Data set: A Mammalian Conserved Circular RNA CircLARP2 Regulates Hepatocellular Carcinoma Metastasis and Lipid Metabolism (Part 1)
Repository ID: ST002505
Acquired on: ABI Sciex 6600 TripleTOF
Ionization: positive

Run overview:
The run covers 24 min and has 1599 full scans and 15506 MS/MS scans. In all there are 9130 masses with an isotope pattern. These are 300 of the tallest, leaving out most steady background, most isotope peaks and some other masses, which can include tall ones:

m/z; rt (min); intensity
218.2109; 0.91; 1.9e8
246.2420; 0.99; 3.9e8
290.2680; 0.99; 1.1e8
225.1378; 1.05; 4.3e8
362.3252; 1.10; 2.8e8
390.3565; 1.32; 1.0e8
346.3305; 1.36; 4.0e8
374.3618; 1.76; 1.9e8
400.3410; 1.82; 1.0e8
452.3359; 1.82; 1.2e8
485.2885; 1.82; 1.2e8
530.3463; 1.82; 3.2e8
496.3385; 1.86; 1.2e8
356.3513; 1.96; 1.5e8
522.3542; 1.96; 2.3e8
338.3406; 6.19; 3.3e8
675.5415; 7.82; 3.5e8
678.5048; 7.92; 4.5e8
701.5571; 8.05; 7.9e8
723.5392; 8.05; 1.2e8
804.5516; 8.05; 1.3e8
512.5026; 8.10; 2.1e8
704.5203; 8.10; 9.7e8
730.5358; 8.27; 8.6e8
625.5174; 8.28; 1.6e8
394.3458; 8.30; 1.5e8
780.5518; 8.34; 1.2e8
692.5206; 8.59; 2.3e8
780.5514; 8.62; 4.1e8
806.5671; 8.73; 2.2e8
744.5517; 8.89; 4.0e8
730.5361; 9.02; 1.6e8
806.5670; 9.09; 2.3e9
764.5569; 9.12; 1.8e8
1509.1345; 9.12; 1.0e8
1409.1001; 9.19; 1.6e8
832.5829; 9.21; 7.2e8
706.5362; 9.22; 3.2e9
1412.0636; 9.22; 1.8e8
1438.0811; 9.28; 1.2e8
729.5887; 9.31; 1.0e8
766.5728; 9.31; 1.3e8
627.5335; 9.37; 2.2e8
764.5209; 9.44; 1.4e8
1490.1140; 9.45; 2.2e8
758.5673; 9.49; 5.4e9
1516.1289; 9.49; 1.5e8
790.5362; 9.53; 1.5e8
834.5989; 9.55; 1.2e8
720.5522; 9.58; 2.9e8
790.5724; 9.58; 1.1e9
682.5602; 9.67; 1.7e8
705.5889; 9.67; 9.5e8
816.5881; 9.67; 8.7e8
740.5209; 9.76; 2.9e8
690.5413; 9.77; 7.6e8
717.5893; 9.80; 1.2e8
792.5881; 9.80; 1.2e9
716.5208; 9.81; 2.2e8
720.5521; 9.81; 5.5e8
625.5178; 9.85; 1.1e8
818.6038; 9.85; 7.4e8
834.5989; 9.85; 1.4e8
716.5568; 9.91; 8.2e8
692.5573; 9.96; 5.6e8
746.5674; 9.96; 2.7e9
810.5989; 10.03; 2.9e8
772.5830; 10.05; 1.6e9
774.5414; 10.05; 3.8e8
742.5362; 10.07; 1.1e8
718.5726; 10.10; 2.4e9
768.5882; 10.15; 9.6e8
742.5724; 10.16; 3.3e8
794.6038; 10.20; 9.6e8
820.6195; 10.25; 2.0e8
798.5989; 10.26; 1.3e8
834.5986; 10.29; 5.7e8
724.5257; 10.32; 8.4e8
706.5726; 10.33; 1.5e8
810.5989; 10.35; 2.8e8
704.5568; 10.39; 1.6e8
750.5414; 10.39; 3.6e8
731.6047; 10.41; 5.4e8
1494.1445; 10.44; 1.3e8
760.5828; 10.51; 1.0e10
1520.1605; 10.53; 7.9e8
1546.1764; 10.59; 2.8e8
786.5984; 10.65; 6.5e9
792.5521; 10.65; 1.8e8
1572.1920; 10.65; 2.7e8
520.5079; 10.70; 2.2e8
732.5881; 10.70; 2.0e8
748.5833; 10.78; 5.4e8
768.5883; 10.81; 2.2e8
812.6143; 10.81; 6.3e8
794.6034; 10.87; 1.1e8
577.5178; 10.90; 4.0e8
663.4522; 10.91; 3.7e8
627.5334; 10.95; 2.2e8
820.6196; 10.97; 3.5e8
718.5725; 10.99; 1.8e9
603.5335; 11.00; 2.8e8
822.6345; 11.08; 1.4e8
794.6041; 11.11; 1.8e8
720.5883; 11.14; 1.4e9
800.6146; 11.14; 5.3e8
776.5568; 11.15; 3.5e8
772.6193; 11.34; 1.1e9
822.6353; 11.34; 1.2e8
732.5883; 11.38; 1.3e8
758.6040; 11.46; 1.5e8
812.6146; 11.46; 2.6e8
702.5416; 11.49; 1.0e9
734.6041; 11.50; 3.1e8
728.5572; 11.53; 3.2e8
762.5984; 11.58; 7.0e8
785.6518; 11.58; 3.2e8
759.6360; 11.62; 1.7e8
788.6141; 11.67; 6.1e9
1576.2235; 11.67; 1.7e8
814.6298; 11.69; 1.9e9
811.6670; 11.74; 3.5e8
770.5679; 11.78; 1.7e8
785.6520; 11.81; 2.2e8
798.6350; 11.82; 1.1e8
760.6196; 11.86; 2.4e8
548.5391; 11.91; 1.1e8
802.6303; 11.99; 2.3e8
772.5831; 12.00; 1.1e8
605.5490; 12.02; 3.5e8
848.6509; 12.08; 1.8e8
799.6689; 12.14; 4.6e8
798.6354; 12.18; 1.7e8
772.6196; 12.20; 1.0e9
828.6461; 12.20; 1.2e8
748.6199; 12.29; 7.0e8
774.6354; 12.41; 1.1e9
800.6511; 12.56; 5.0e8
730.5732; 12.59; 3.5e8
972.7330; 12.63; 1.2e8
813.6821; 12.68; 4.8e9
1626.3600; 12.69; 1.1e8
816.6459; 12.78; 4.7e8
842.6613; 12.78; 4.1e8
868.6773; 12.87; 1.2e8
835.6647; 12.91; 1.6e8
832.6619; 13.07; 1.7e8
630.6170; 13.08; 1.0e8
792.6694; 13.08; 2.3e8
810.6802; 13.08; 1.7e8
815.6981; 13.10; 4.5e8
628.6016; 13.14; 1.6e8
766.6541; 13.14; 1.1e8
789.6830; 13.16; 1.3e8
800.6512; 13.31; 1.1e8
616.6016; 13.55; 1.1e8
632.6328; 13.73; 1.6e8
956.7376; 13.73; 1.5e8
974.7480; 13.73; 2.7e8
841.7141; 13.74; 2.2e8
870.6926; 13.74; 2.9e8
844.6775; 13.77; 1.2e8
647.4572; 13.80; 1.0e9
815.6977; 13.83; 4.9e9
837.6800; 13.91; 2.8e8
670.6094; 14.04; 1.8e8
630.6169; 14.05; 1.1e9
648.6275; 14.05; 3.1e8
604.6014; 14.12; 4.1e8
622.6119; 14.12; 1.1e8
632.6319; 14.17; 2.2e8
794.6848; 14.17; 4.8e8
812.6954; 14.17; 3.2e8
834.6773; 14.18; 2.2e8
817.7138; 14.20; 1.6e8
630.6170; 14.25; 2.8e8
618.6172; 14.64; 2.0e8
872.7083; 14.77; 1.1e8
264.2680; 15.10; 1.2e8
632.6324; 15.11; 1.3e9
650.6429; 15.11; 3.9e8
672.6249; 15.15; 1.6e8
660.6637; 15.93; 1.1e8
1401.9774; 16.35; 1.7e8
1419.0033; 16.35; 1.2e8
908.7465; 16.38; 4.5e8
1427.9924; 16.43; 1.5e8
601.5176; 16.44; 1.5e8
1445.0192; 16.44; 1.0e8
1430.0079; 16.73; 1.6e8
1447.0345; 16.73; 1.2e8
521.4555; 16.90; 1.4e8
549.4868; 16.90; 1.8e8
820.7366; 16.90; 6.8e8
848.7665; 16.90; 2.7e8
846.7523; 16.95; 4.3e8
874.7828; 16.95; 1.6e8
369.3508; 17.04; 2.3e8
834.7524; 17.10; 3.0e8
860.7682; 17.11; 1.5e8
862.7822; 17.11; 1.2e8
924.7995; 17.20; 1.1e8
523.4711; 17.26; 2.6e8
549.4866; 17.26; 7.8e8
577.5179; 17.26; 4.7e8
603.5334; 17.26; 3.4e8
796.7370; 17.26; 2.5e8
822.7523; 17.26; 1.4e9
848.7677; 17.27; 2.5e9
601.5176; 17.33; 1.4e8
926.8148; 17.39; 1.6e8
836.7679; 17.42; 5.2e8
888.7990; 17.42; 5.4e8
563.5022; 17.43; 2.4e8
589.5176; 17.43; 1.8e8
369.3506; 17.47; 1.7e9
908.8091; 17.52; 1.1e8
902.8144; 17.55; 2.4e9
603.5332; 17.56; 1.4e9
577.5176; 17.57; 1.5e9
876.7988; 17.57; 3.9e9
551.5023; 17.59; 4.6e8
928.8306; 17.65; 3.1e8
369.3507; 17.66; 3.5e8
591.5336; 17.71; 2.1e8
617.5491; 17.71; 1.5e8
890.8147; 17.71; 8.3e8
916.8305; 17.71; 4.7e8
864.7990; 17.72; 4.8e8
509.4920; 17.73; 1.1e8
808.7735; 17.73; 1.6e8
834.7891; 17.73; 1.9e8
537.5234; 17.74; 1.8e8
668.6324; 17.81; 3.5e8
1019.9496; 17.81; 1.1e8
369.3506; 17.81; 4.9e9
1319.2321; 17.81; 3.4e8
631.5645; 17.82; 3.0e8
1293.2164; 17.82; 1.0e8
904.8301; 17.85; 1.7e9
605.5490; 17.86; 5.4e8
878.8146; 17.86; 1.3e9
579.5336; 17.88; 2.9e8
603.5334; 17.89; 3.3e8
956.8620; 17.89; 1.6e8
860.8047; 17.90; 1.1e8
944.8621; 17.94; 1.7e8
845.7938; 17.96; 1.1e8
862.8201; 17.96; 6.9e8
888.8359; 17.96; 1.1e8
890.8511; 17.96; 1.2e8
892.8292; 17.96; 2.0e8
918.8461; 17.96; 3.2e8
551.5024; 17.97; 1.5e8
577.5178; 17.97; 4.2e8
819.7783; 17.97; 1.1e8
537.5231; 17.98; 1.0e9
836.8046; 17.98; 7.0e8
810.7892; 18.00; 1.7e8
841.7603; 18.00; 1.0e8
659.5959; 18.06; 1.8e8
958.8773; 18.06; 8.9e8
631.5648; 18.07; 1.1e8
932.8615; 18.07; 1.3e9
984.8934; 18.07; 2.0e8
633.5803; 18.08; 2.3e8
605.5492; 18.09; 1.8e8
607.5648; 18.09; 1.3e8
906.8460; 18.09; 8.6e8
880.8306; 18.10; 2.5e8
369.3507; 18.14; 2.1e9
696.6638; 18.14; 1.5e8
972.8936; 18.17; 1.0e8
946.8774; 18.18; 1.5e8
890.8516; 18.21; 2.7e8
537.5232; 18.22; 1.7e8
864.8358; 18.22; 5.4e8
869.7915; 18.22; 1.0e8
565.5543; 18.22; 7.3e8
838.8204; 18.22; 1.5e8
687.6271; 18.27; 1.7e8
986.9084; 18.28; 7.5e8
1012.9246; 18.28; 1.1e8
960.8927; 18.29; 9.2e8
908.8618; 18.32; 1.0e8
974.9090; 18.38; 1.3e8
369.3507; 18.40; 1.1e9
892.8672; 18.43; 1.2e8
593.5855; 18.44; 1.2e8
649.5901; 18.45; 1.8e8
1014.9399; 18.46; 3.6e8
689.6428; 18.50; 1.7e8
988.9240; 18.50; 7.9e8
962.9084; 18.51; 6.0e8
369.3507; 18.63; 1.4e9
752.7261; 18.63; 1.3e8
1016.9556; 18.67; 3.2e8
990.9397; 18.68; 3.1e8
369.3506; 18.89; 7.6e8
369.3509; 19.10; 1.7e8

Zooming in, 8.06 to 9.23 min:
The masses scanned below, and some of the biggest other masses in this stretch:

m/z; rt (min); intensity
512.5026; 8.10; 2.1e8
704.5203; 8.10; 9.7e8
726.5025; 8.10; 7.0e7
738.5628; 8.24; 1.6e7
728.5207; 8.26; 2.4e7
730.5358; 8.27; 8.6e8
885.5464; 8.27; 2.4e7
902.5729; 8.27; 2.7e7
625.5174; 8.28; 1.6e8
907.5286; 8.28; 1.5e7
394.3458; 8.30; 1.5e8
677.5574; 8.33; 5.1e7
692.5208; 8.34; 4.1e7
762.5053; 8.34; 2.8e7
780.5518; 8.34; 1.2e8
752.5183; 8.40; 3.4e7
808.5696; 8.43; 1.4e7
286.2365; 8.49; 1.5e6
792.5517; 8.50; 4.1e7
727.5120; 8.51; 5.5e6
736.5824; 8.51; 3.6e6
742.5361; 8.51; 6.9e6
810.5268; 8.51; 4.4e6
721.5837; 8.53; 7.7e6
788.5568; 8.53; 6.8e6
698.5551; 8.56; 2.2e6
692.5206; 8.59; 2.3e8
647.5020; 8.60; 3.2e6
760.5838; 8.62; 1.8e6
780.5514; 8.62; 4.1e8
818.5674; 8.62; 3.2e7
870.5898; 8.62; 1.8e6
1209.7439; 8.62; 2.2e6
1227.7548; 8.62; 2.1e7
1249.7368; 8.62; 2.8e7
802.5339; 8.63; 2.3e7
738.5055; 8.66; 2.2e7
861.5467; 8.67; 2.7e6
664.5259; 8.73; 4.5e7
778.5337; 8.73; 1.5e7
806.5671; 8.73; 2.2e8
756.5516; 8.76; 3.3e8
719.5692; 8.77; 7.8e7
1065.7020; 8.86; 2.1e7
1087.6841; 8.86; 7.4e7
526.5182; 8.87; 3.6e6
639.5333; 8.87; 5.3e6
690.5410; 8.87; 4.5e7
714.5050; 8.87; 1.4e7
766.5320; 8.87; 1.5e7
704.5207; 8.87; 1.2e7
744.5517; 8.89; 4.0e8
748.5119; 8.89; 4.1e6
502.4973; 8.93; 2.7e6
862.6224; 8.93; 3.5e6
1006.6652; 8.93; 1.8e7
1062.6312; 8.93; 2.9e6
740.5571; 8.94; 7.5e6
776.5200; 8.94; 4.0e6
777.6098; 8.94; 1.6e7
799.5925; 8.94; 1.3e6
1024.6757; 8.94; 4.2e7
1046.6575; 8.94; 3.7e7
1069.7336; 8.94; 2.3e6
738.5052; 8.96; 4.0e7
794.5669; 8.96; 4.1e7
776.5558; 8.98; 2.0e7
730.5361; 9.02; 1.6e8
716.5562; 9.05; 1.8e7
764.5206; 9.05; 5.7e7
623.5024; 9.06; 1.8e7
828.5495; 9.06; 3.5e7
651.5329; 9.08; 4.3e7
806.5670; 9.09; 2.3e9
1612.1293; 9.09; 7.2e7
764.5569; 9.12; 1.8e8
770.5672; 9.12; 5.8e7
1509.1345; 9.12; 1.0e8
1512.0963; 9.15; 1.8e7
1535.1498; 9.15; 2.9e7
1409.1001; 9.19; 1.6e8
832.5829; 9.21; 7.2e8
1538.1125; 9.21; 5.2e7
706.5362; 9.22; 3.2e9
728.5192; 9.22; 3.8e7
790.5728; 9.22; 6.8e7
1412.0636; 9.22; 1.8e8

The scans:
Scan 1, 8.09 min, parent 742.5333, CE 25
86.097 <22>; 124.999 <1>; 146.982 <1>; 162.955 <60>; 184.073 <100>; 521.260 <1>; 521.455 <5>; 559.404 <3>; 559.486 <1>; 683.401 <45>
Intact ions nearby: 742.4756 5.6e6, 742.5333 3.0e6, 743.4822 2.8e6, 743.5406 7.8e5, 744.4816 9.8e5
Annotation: Tentative composition C41H77NO8P+. The spectrum may be mixed.
Assigned peaks:
- 86.097 C5H12N+
- 184.073 C5H15NO4P+

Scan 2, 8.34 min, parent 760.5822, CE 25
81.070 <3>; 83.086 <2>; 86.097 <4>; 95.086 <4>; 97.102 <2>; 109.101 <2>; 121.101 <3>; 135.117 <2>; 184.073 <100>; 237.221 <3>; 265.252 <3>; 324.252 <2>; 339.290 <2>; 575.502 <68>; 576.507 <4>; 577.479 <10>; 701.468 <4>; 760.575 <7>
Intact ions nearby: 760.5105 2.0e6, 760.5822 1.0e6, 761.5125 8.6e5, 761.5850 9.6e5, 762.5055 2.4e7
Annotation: Ion C42H83NO8P+, likely [M+H]+ of C42H82NO8P; structure open. Class: Glycerophospholipids. The spectrum may be mixed.
Assigned peaks:
- 86.097 C5H12N+
- 184.073 C5H15NO4P+
- 575.502 C37H67O4+

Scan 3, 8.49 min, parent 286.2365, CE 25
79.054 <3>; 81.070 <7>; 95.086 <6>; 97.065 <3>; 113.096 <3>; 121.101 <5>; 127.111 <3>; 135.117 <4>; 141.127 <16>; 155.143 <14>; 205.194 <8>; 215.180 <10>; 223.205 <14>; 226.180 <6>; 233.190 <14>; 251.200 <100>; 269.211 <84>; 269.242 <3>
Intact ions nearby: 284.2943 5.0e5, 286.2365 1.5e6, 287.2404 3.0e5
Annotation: Ion C16H32NO3+, likely [M+NH4]+ of C16H28O3; structure open.
Assigned peaks:
- 81.070 C6H9+
- 95.086 C7H11+
- 121.101 C9H13+
- 141.127 C9H17O+
- 155.143 C10H19O+
- 205.194 C15H25+
- 215.180 C16H23+
- 223.205 C15H27O+ loss of CH5NO2
- 226.180 C13H24NO2+ loss of C3H8O
- 233.190 C16H25O+ loss of 2 H2O + NH3
- 251.200 C16H27O2+ loss of H2O + NH3
- 269.211 C16H29O3+ loss of NH3

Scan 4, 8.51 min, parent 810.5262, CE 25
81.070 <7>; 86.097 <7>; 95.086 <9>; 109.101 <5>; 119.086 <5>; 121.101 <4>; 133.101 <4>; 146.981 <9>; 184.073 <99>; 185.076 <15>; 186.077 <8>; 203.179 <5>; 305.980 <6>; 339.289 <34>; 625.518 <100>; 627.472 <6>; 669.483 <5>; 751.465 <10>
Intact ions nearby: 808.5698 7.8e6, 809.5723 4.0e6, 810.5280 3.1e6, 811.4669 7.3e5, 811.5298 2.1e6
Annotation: Composition C44H77NO10P+; not identified further.
Assigned peaks:
- 81.070 C6H9+
- 86.097 C5H12N+
- 95.086 C7H11+
- 109.101 C8H13+
- 119.086 C9H11+
- 121.101 C9H13+
- 184.073 C5H15NO4P+
- 203.179 C15H23+
- 339.289 C21H39O3+

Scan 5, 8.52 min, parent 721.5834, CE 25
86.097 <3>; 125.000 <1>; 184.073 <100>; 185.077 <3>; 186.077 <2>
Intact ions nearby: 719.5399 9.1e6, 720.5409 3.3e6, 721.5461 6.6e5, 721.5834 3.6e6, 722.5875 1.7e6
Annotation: Ion C39H82N2O7P+, likely [M+H]+ of C39H81N2O7P; structure open.
Assigned peaks:
- 184.073 C5H15NO4P+

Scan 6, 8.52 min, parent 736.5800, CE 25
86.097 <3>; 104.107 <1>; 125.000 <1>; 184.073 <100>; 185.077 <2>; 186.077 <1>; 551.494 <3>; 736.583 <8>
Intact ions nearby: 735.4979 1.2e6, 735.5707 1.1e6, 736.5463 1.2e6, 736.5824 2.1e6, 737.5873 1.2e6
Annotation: A weak lead: PC O-32:0;O, C40H82NO8P, [M+H]+.
Assigned peaks:
- 184.073 C5H15NO4P+
- 736.583 C40H83NO8P+ (precursor)

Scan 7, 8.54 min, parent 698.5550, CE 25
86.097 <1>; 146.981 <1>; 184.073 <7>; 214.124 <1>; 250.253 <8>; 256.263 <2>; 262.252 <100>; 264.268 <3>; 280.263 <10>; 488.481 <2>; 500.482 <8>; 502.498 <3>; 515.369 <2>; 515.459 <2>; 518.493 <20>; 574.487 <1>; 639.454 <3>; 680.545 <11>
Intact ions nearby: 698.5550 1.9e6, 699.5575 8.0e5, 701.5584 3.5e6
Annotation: A weak lead: HexCer 34:2;O2, C40H75NO8, [M+H]+.
Assigned peaks:
- 250.253 C17H32N+
- 262.252 C18H32N+
- 280.263 C18H34NO+
- 500.482 C34H62NO+
- 518.493 C34H64NO2+
- 680.545 C40H74NO7+ loss of H2O

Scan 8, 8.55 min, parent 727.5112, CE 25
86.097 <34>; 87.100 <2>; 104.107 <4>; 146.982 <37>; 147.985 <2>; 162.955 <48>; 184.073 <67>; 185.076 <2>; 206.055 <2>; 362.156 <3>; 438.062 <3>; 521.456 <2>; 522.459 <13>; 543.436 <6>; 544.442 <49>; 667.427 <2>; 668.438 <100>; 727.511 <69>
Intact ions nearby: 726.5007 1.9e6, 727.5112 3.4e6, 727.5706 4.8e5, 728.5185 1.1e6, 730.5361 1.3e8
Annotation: Losses from the precursor: C3H9N to 668.438. Small ions: 86.097 C5H12N+.

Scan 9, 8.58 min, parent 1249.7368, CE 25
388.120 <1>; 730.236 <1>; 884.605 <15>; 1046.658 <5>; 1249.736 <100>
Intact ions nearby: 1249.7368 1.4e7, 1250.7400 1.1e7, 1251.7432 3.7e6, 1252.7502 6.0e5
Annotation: Tentatively CCCCCCCCCCCCCC=CC(O)C(COC1OC(CO)C(OC2OC(CO)C(OC3OC(CO)C(O)C(O)C3NC(C)=O)C(OC3OC(CO)C(O)C(O)C3O)C2O)C(O)C1O)NC(=O)CCCCCCCCCCCCCCC or a related isomer (C60H110N2O23, [M+Na]+). Class: Sphingolipids.
Assigned peaks:
- 884.605 C46H87NNaO13+
- 1249.736 C60H110N2NaO23+ (precursor)

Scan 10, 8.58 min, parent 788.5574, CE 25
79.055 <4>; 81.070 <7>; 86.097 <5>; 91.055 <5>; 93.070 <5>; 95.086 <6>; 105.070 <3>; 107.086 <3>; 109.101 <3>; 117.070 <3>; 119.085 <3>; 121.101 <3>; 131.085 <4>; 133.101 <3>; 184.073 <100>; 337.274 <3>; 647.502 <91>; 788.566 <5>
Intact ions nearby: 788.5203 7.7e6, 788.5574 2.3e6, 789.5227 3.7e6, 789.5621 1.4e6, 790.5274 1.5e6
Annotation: Tentative composition C46H79NO7P+. The spectrum may be mixed.
Assigned peaks:
- 81.070 C6H9+
- 86.097 C5H12N+
- 91.055 C7H7+
- 93.070 C7H9+
- 95.086 C7H11+
- 184.073 C5H15NO4P+
- 788.566 C46H79NO7P+ (precursor)

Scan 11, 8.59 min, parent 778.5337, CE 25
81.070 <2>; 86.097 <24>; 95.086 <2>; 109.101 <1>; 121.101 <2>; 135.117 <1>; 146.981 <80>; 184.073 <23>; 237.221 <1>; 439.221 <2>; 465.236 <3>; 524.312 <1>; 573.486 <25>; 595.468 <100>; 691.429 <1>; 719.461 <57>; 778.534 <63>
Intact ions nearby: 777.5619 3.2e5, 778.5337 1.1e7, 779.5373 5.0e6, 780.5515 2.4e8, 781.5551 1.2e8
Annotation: Tentative composition C42H78NNaO8P+.
Assigned peaks:
- 86.097 C5H12N+
- 146.981 C2H5NaO4P+
- 719.461 C39H69NaO8P+ loss of C3H9N
- 778.534 C42H78NNaO8P+ (precursor)

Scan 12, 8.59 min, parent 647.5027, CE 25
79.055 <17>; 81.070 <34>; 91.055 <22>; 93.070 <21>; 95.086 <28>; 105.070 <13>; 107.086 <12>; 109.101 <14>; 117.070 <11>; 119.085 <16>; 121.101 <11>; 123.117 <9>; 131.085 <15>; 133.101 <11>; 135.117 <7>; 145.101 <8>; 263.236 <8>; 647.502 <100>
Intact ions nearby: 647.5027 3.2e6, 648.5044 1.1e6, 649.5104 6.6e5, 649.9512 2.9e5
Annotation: Ion C43H67O4+, likely [M+H-H2O]+ of C43H68O5; structure open.
Assigned peaks:
- 79.055 C6H7+
- 81.070 C6H9+
- 91.055 C7H7+
- 93.070 C7H9+
- 95.086 C7H11+
- 105.070 C8H9+
- 107.086 C8H11+
- 109.101 C8H13+
- 117.070 C9H9+
- 119.085 C9H11+
- 121.101 C9H13+
- 123.117 C9H15+
- 131.085 C10H11+
- 133.101 C10H13+
- 135.117 C10H15+
- 145.101 C11H13+
- 647.502 C43H67O4+ (precursor)

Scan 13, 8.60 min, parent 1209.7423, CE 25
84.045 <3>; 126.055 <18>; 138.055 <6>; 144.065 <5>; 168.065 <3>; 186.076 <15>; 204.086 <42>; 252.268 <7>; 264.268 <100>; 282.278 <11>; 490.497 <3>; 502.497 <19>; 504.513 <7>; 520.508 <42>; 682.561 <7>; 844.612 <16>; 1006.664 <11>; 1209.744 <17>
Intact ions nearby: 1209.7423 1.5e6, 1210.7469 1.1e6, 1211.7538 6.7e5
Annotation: Tentatively GA1 d18:1/16:0, CCCCCCCCCCCCCC=CC(O)C(COC1OC(CO)C(OC2OC(CO)C(OC3OC(CO)C(O)C(OC4OC(CO)C(O)C(O)C4O)C3NC(C)=O)C(O)C2O)C(O)C1O)NC(=O)CCCCCCCCCCCCCCC or a related isomer (C60H110N2O23, [M+H-H2O]+).
Assigned peaks:
- 126.055 C6H8NO2+
- 138.055 C7H8NO2+
- 144.065 C6H10NO3+
- 186.076 C8H12NO4+
- 204.086 C8H14NO5+
- 252.268 C17H34N+
- 264.268 C18H34N+
- 282.278 C18H36NO+
- 502.497 C34H64NO+
- 504.513 C34H66NO+
- 1209.744 C60H109N2O22+ (precursor)

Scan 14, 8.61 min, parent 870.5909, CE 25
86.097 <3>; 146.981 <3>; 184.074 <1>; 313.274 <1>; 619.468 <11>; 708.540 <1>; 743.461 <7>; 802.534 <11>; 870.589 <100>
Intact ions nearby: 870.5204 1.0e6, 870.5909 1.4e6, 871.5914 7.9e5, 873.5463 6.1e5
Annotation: Composition C45H85NNaO13+; not identified further. Another ion of the same compound would help confirm this.

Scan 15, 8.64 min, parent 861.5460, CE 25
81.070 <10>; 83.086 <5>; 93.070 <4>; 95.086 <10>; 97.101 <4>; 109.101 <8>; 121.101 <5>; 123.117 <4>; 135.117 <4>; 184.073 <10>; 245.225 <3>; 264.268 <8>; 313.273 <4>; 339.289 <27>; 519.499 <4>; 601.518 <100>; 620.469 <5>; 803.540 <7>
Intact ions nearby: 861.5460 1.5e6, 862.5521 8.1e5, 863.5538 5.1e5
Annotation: Lipid PI 36:3 (C45H81O13P, [M+H]+); chains and positions are not fixed.
Assigned peaks:
- 81.070 C6H9+
- 83.086 C6H11+
- 95.086 C7H11+
- 109.101 C8H13+
- 121.101 C9H13+
- 123.117 C9H15+
- 339.289 C21H39O3+
- 601.518 C39H69O4+

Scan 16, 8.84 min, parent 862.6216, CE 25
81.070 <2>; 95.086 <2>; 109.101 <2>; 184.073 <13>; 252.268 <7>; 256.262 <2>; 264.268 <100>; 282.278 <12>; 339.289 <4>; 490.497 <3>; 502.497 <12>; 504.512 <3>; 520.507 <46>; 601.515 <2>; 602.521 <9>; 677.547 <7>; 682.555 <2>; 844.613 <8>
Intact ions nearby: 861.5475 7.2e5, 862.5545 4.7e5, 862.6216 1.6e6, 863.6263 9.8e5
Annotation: A weak lead: Hex2Cer 34:1;O2, C46H87NO13, [M+H]+.
Assigned peaks:
- 252.268 C17H34N+
- 264.268 C18H34N+
- 282.278 C18H36NO+
- 502.497 C34H64NO+
- 844.613 C46H86NO12+ loss of H2O

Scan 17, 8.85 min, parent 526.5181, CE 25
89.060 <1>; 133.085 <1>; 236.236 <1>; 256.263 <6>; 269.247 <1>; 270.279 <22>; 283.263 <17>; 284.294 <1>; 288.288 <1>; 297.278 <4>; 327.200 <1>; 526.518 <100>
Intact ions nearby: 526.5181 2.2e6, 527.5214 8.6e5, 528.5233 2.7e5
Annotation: Tentative composition C33H68NO3+.
Assigned peaks:
- 256.263 C16H34NO+
- 269.247 C17H33O2+
- 270.279 C17H36NO+
- 283.263 C18H35O2+
- 284.294 C18H38NO+
- 297.278 C19H37O2+
- 526.518 C33H68NO3+ (precursor)

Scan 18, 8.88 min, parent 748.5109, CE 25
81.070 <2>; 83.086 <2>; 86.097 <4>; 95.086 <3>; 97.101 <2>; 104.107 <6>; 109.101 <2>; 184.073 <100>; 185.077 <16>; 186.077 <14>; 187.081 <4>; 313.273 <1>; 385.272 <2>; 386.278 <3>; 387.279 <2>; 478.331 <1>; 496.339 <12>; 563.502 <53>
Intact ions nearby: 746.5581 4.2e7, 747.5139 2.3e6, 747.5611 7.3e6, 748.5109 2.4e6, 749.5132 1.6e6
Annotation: Level 3: PS 33:1 | C39H74NO10P | [M+H]+.
Assigned peaks:
- 496.339 C24H51NO7P+
- 563.502 C36H67O4+

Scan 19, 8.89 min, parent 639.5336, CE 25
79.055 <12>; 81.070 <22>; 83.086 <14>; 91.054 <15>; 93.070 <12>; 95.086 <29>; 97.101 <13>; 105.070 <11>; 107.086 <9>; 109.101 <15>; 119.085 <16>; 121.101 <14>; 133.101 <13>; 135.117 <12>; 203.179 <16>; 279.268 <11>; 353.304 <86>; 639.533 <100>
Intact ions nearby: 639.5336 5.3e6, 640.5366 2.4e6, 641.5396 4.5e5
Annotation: Composition C42H71O4+; not identified further.
Assigned peaks:
- 79.055 C6H7+
- 81.070 C6H9+
- 83.086 C6H11+
- 91.054 C7H7+
- 93.070 C7H9+
- 95.086 C7H11+
- 97.101 C7H13+
- 105.070 C8H9+
- 107.086 C8H11+
- 109.101 C8H13+
- 119.085 C9H11+
- 121.101 C9H13+
- 133.101 C10H13+
- 135.117 C10H15+
- 203.179 C15H23+
- 279.268 C19H35O+
- 353.304 C22H41O3+
- 639.533 C42H71O4+ (precursor)

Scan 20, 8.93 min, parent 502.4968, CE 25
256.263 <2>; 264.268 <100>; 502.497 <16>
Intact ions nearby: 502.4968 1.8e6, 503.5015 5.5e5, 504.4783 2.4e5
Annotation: Composition C34H64NO+; not identified further. May be an in-source fragment.
Assigned peaks:
- 264.268 C18H34N+
- 502.497 C34H64NO+ (precursor)

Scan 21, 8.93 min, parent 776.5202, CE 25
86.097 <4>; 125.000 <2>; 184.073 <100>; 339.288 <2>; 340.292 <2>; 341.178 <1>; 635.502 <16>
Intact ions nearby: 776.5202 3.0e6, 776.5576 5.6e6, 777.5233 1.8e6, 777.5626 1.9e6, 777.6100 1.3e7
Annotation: Composition C44H75NO8P+; not identified further.
Assigned peaks:
- 184.073 C5H15NO4P+

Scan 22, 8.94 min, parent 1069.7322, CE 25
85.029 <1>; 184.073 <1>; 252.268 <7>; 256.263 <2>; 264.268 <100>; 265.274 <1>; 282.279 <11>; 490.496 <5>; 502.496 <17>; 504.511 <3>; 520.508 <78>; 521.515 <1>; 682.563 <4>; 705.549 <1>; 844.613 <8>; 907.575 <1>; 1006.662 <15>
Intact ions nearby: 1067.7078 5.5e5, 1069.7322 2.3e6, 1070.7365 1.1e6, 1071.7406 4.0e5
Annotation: Tentatively iGb3Cer d18:1/18:0, CCCCCCCCCCCCCC=CC(O)C(COC1OC(CO)C(OC2OC(CO)C(O)C(OC3OC(CO)C(O)C(O)C3O)C2O)C(O)C1O)NC(=O)CCCCCCCCCCCCCCCCC or a related isomer (C54H101NO18, [M+NH4]+).
Assigned peaks:
- 252.268 C17H34N+
- 264.268 C18H34N+
- 282.279 C18H36NO+
- 682.563 C40H76NO7+

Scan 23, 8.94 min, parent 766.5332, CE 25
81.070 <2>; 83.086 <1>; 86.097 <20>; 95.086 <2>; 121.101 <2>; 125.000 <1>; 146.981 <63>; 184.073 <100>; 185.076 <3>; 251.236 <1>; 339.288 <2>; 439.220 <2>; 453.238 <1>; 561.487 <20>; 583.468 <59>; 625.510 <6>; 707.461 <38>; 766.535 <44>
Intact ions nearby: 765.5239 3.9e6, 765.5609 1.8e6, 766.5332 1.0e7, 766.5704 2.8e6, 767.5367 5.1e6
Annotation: Composition C41H78NNaO8P+; not identified further. Class: Glycerophospholipids. Another ion of the same compound would help confirm this.
Assigned peaks:
- 86.097 C5H12N+
- 146.981 C2H5NaO4P+
- 707.461 C38H69NaO8P+ loss of C3H9N
- 766.535 C41H78NNaO8P+ (precursor)

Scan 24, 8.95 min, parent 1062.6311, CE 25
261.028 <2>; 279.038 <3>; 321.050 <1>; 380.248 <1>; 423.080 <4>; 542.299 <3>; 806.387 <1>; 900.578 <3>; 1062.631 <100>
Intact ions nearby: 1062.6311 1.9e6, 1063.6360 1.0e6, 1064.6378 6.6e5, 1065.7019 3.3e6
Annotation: Tentatively iGb3Cer d18:1/16:0, CCCCCCCCCCCCCC=CC(O)C(COC1OC(CO)C(OC2OC(CO)C(O)C(OC3OC(CO)C(O)C(O)C3O)C2O)C(O)C1O)NC(=O)CCCCCCCCCCCCCCC or a related isomer (C52H97NO18, [M+K]+). Another ion of the same compound would help confirm this.
Assigned peaks:
- 261.028 C12H7NO6+•
- 279.038 C12H9NO7+•
- 380.248 C24H37KO+•
- 1062.631 C52H97KNO18+ (precursor)

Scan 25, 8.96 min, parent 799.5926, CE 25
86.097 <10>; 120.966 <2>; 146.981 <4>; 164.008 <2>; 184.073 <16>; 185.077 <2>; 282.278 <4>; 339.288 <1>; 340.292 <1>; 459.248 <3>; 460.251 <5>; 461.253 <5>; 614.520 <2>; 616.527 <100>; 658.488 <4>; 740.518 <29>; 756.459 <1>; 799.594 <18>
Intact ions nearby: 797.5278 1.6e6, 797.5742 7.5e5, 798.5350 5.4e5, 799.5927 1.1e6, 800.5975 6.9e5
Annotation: A weak lead: SM 37:1;O4, C42H85N2O8P, [M+Na]+.
Assigned peaks:
- 86.097 C5H12N+
- 146.981 C2H5NaO4P+
- 616.527 C37H71NNaO4+
- 799.594 C42H85N2NaO8P+ (precursor)

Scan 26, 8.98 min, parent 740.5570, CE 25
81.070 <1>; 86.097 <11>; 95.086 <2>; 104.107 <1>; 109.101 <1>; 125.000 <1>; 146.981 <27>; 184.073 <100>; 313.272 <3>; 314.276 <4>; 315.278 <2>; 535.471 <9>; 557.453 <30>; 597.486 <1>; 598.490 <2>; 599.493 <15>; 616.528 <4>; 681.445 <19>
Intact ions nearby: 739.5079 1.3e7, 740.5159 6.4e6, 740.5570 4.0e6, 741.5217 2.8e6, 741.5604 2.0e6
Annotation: Likely the lipid PC O-34:4 (C42H78NO7P, [M+H]+). A better scan would help confirm this. The spectrum may be mixed.
Assigned peaks:
- 86.097 C5H12N+
- 184.073 C5H15NO4P+
- 535.471 C34H63O4+
- 599.493 C38H65NO4+•

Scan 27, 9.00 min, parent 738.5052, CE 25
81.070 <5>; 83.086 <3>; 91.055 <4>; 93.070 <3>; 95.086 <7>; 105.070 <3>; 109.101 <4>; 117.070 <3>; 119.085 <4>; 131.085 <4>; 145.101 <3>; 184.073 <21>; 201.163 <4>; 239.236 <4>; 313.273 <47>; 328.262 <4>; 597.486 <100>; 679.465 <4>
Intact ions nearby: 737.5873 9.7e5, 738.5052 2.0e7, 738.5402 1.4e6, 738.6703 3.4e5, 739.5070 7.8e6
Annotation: Composition C41H73NO8P+; not identified further.

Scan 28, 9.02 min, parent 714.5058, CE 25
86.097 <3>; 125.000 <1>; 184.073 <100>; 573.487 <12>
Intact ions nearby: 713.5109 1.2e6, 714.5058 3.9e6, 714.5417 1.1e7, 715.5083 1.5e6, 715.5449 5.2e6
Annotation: Tentative composition C39H73NO8P+. The spectrum may be mixed.
Assigned peaks:
- 184.073 C5H15NO4P+
- 573.487 C37H65O4+

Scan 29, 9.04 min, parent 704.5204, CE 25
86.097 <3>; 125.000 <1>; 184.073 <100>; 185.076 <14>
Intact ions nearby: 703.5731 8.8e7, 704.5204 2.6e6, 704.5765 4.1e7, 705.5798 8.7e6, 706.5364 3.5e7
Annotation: Ion C38H75NO8P+, likely [M+H]+ of C38H74NO8P; structure open. Class: Glycerophospholipids.
Assigned peaks:
- 184.073 C5H15NO4P+

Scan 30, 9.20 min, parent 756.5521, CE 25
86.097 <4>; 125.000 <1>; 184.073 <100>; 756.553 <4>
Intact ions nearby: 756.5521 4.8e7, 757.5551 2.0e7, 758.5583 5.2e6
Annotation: Ion C42H79NO8P+, likely [M+H]+ of C42H78NO8P; structure open.
Assigned peaks:
- 184.073 C5H15NO4P+
- 756.553 C42H79NO8P+ (precursor)

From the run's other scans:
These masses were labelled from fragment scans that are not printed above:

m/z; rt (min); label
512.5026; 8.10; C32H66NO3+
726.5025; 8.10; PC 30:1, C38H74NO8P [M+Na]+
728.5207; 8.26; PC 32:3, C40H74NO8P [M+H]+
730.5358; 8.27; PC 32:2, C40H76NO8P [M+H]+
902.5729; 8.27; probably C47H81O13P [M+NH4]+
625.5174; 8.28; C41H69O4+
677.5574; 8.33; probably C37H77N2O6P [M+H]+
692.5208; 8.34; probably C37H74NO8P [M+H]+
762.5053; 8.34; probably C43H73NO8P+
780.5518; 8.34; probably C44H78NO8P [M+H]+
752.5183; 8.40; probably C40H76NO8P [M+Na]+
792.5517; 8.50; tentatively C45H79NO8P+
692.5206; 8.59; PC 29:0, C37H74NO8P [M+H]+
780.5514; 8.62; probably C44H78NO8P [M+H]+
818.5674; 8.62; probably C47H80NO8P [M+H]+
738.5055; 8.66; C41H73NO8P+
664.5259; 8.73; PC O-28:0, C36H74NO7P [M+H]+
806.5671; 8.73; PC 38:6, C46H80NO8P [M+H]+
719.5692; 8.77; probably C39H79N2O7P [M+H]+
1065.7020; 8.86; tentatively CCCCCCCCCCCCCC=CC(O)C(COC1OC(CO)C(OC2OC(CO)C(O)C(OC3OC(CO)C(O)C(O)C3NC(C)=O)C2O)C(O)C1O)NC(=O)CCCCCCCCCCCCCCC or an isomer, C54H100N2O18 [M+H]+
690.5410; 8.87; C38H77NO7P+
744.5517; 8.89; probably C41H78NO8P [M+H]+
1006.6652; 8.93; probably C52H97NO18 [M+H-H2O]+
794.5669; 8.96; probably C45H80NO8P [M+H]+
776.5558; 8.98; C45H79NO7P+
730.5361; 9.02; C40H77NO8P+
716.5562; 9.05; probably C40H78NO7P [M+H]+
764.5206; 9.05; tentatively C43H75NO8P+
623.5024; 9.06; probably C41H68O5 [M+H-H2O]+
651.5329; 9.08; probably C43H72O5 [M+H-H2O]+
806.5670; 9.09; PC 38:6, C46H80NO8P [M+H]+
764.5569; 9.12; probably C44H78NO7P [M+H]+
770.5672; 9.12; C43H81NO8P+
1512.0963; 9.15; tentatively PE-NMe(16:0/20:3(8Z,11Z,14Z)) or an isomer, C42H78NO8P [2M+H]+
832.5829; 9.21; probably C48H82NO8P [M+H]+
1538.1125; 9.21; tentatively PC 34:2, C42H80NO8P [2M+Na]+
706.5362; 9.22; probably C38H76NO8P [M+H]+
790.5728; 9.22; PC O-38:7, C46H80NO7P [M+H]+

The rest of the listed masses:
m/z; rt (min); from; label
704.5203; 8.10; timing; probably [M+H]+ of the molecule that gives 726.5025 (PC 30:1)
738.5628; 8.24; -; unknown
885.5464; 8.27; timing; probably [M+H]+ of the molecule that gives 902.5729 (C47H81O13P)
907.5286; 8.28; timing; probably [M+Na]+ of the molecule that gives 902.5729 (C47H81O13P)
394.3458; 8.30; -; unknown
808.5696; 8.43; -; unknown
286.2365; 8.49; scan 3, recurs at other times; probably C16H28O3 [M+NH4]+ (perhaps background, or a peak's tail)
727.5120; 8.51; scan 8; unknown
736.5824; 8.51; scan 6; tentatively PC O-32:0;O, C40H82NO8P [M+H]+
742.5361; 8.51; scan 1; tentatively C41H77NO8P+ (the spectrum may be mixed)
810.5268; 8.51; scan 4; C44H77NO10P+
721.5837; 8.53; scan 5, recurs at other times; probably C39H81N2O7P [M+H]+ (perhaps background, or a peak's tail)
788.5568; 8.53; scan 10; tentatively C46H79NO7P+ (the spectrum may be mixed)
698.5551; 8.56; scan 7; tentatively HexCer 34:2;O2, C40H75NO8 [M+H]+
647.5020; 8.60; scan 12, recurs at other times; probably C43H68O5 [M+H-H2O]+ (perhaps background, or a peak's tail)
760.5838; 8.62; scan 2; probably C42H82NO8P [M+H]+ (the spectrum may be mixed)
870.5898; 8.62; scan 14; probably C45H85NNaO13+
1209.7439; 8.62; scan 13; tentatively GA1 d18:1/16:0 or an isomer, C60H110N2O23 [M+H-H2O]+
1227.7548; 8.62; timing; probably [M+H]+ of the molecule that gives 1249.7368 (C60H110N2O23)
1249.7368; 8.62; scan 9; tentatively CCCCCCCCCCCCCC=CC(O)C(COC1OC(CO)C(OC2OC(CO)C(OC3OC(CO)C(O)C(O)C3NC(C)=O)C(OC3OC(CO)C(O)C(O)C3O)C2O)C(O)C1O)NC(=O)CCCCCCCCCCCCCCC or an isomer, C60H110N2O23 [M+Na]+
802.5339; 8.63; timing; probably [M+Na]+ of the molecule that gives 780.5514 (C44H78NO8P)
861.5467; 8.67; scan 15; PI 36:3, C45H81O13P [M+H]+
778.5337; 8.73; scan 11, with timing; probably [M+Na]+ of the molecule that gives 756.5516 (C42H78NO8P)
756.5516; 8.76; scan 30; probably C42H78NO8P [M+H]+
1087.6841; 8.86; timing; probably [M+Na]+ of the molecule that gives 1065.7020 (C54H100N2O18)
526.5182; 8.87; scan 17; tentatively C33H68NO3+
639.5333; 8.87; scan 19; C42H71O4+
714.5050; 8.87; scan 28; tentatively C39H73NO8P+ (the spectrum may be mixed)
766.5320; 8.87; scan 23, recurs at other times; probably C41H78NNaO8P+ (perhaps background, or a peak's tail)
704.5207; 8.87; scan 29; probably C38H74NO8P [M+H]+
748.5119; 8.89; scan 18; PS 33:1, C39H74NO10P [M+H]+
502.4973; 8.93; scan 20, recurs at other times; C34H64NO+ (perhaps background, or a peak's tail)
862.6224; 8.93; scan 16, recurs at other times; tentatively Hex2Cer 34:1;O2, C46H87NO13 [M+H]+ (perhaps background, or a peak's tail)
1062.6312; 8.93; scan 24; tentatively iGb3Cer d18:1/16:0 or an isomer, C52H97NO18 [M+K]+
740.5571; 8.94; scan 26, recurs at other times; likely PC O-34:4, C42H78NO7P [M+H]+ (the spectrum may be mixed) (perhaps background, or a peak's tail)
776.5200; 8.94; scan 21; C44H75NO8P+
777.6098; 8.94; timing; probably [M+H]+ of the molecule that gives 799.5925 (tentatively SM 37:1;O4)
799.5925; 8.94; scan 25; tentatively SM 37:1;O4, C42H85N2O8P [M+Na]+
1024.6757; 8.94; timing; probably [M+H]+ of the molecule that gives 1062.6312 (tentatively iGb3Cer d18:1/16:0 or an isomer)
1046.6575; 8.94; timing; probably [M+Na]+ of the molecule that gives 1062.6312 (tentatively iGb3Cer d18:1/16:0 or an isomer)
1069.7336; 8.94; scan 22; tentatively iGb3Cer d18:1/18:0 or an isomer, C54H101NO18 [M+NH4]+
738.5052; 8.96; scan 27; probably C41H73NO8P+
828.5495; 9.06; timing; probably [M+Na]+ of the molecule that gives 806.5670 (PC 38:6)
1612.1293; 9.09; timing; probably [2M+H]+ of the molecule that gives 806.5670 (PC 38:6)
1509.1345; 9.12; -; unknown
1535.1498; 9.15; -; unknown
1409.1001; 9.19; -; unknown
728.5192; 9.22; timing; probably [M+Na]+ of the molecule that gives 706.5362 (C38H76NO8P)
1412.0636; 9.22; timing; probably [2M+H]+ of the molecule that gives 706.5362 (C38H76NO8P)

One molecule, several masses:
- At 8.10 min, 2 masses probably come from one molecule, PC 30:1 (C38H74NO8P): 726.5025 [M+Na]+ and 704.5203 [M+H]+.
- At 8.27 min, 3 masses probably come from one molecule, C47H81O13P: 902.5729 [M+NH4]+, 885.5464 [M+H]+ and 907.5286 [M+Na]+.
- At 8.62 min, 2 masses probably come from one molecule, tentatively CCCCCCCCCCCCCC=CC(O)C(COC1OC(CO)C(OC2OC(CO)C(OC3OC(CO)C(O)C(O)C3NC(C)=O)C(OC3OC(CO)C(O)C(O)C3O)C2O)C(O)C1O)NC(=O)CCCCCCCCCCCCCCC or an isomer (C60H110N2O23): 1249.7368 [M+Na]+ and 1227.7548 [M+H]+.
- At 8.62 min, 2 masses probably come from one molecule, C44H78NO8P: 780.5514 [M+H]+ and 802.5339 [M+Na]+.
- At 8.76 min, 2 masses probably come from one molecule, C42H78NO8P: 756.5516 [M+H]+ and 778.5337 [M+Na]+.
- At 8.86 min, 2 masses probably come from one molecule, tentatively CCCCCCCCCCCCCC=CC(O)C(COC1OC(CO)C(OC2OC(CO)C(O)C(OC3OC(CO)C(O)C(O)C3NC(C)=O)C2O)C(O)C1O)NC(=O)CCCCCCCCCCCCCCC or an isomer (C54H100N2O18): 1065.7020 [M+H]+ and 1087.6841 [M+Na]+.
- At 8.93 min, 3 masses probably come from one molecule, tentatively iGb3Cer d18:1/16:0 or an isomer (C52H97NO18): 1062.6312 [M+K]+, 1024.6757 [M+H]+ and 1046.6575 [M+Na]+.
- At 8.94 min, 2 masses probably come from one molecule, tentatively SM 37:1;O4 (C42H85N2O8P): 799.5925 [M+Na]+ and 777.6098 [M+H]+.
- At 9.09 min, 3 masses probably come from one molecule, PC 38:6 (C46H80NO8P): 806.5670 [M+H]+, 828.5495 [M+Na]+ and 1612.1293 [2M+H]+.
- At 9.22 min, 3 masses probably come from one molecule, C38H76NO8P: 706.5362 [M+H]+, 728.5192 [M+Na]+ and 1412.0636 [2M+H]+.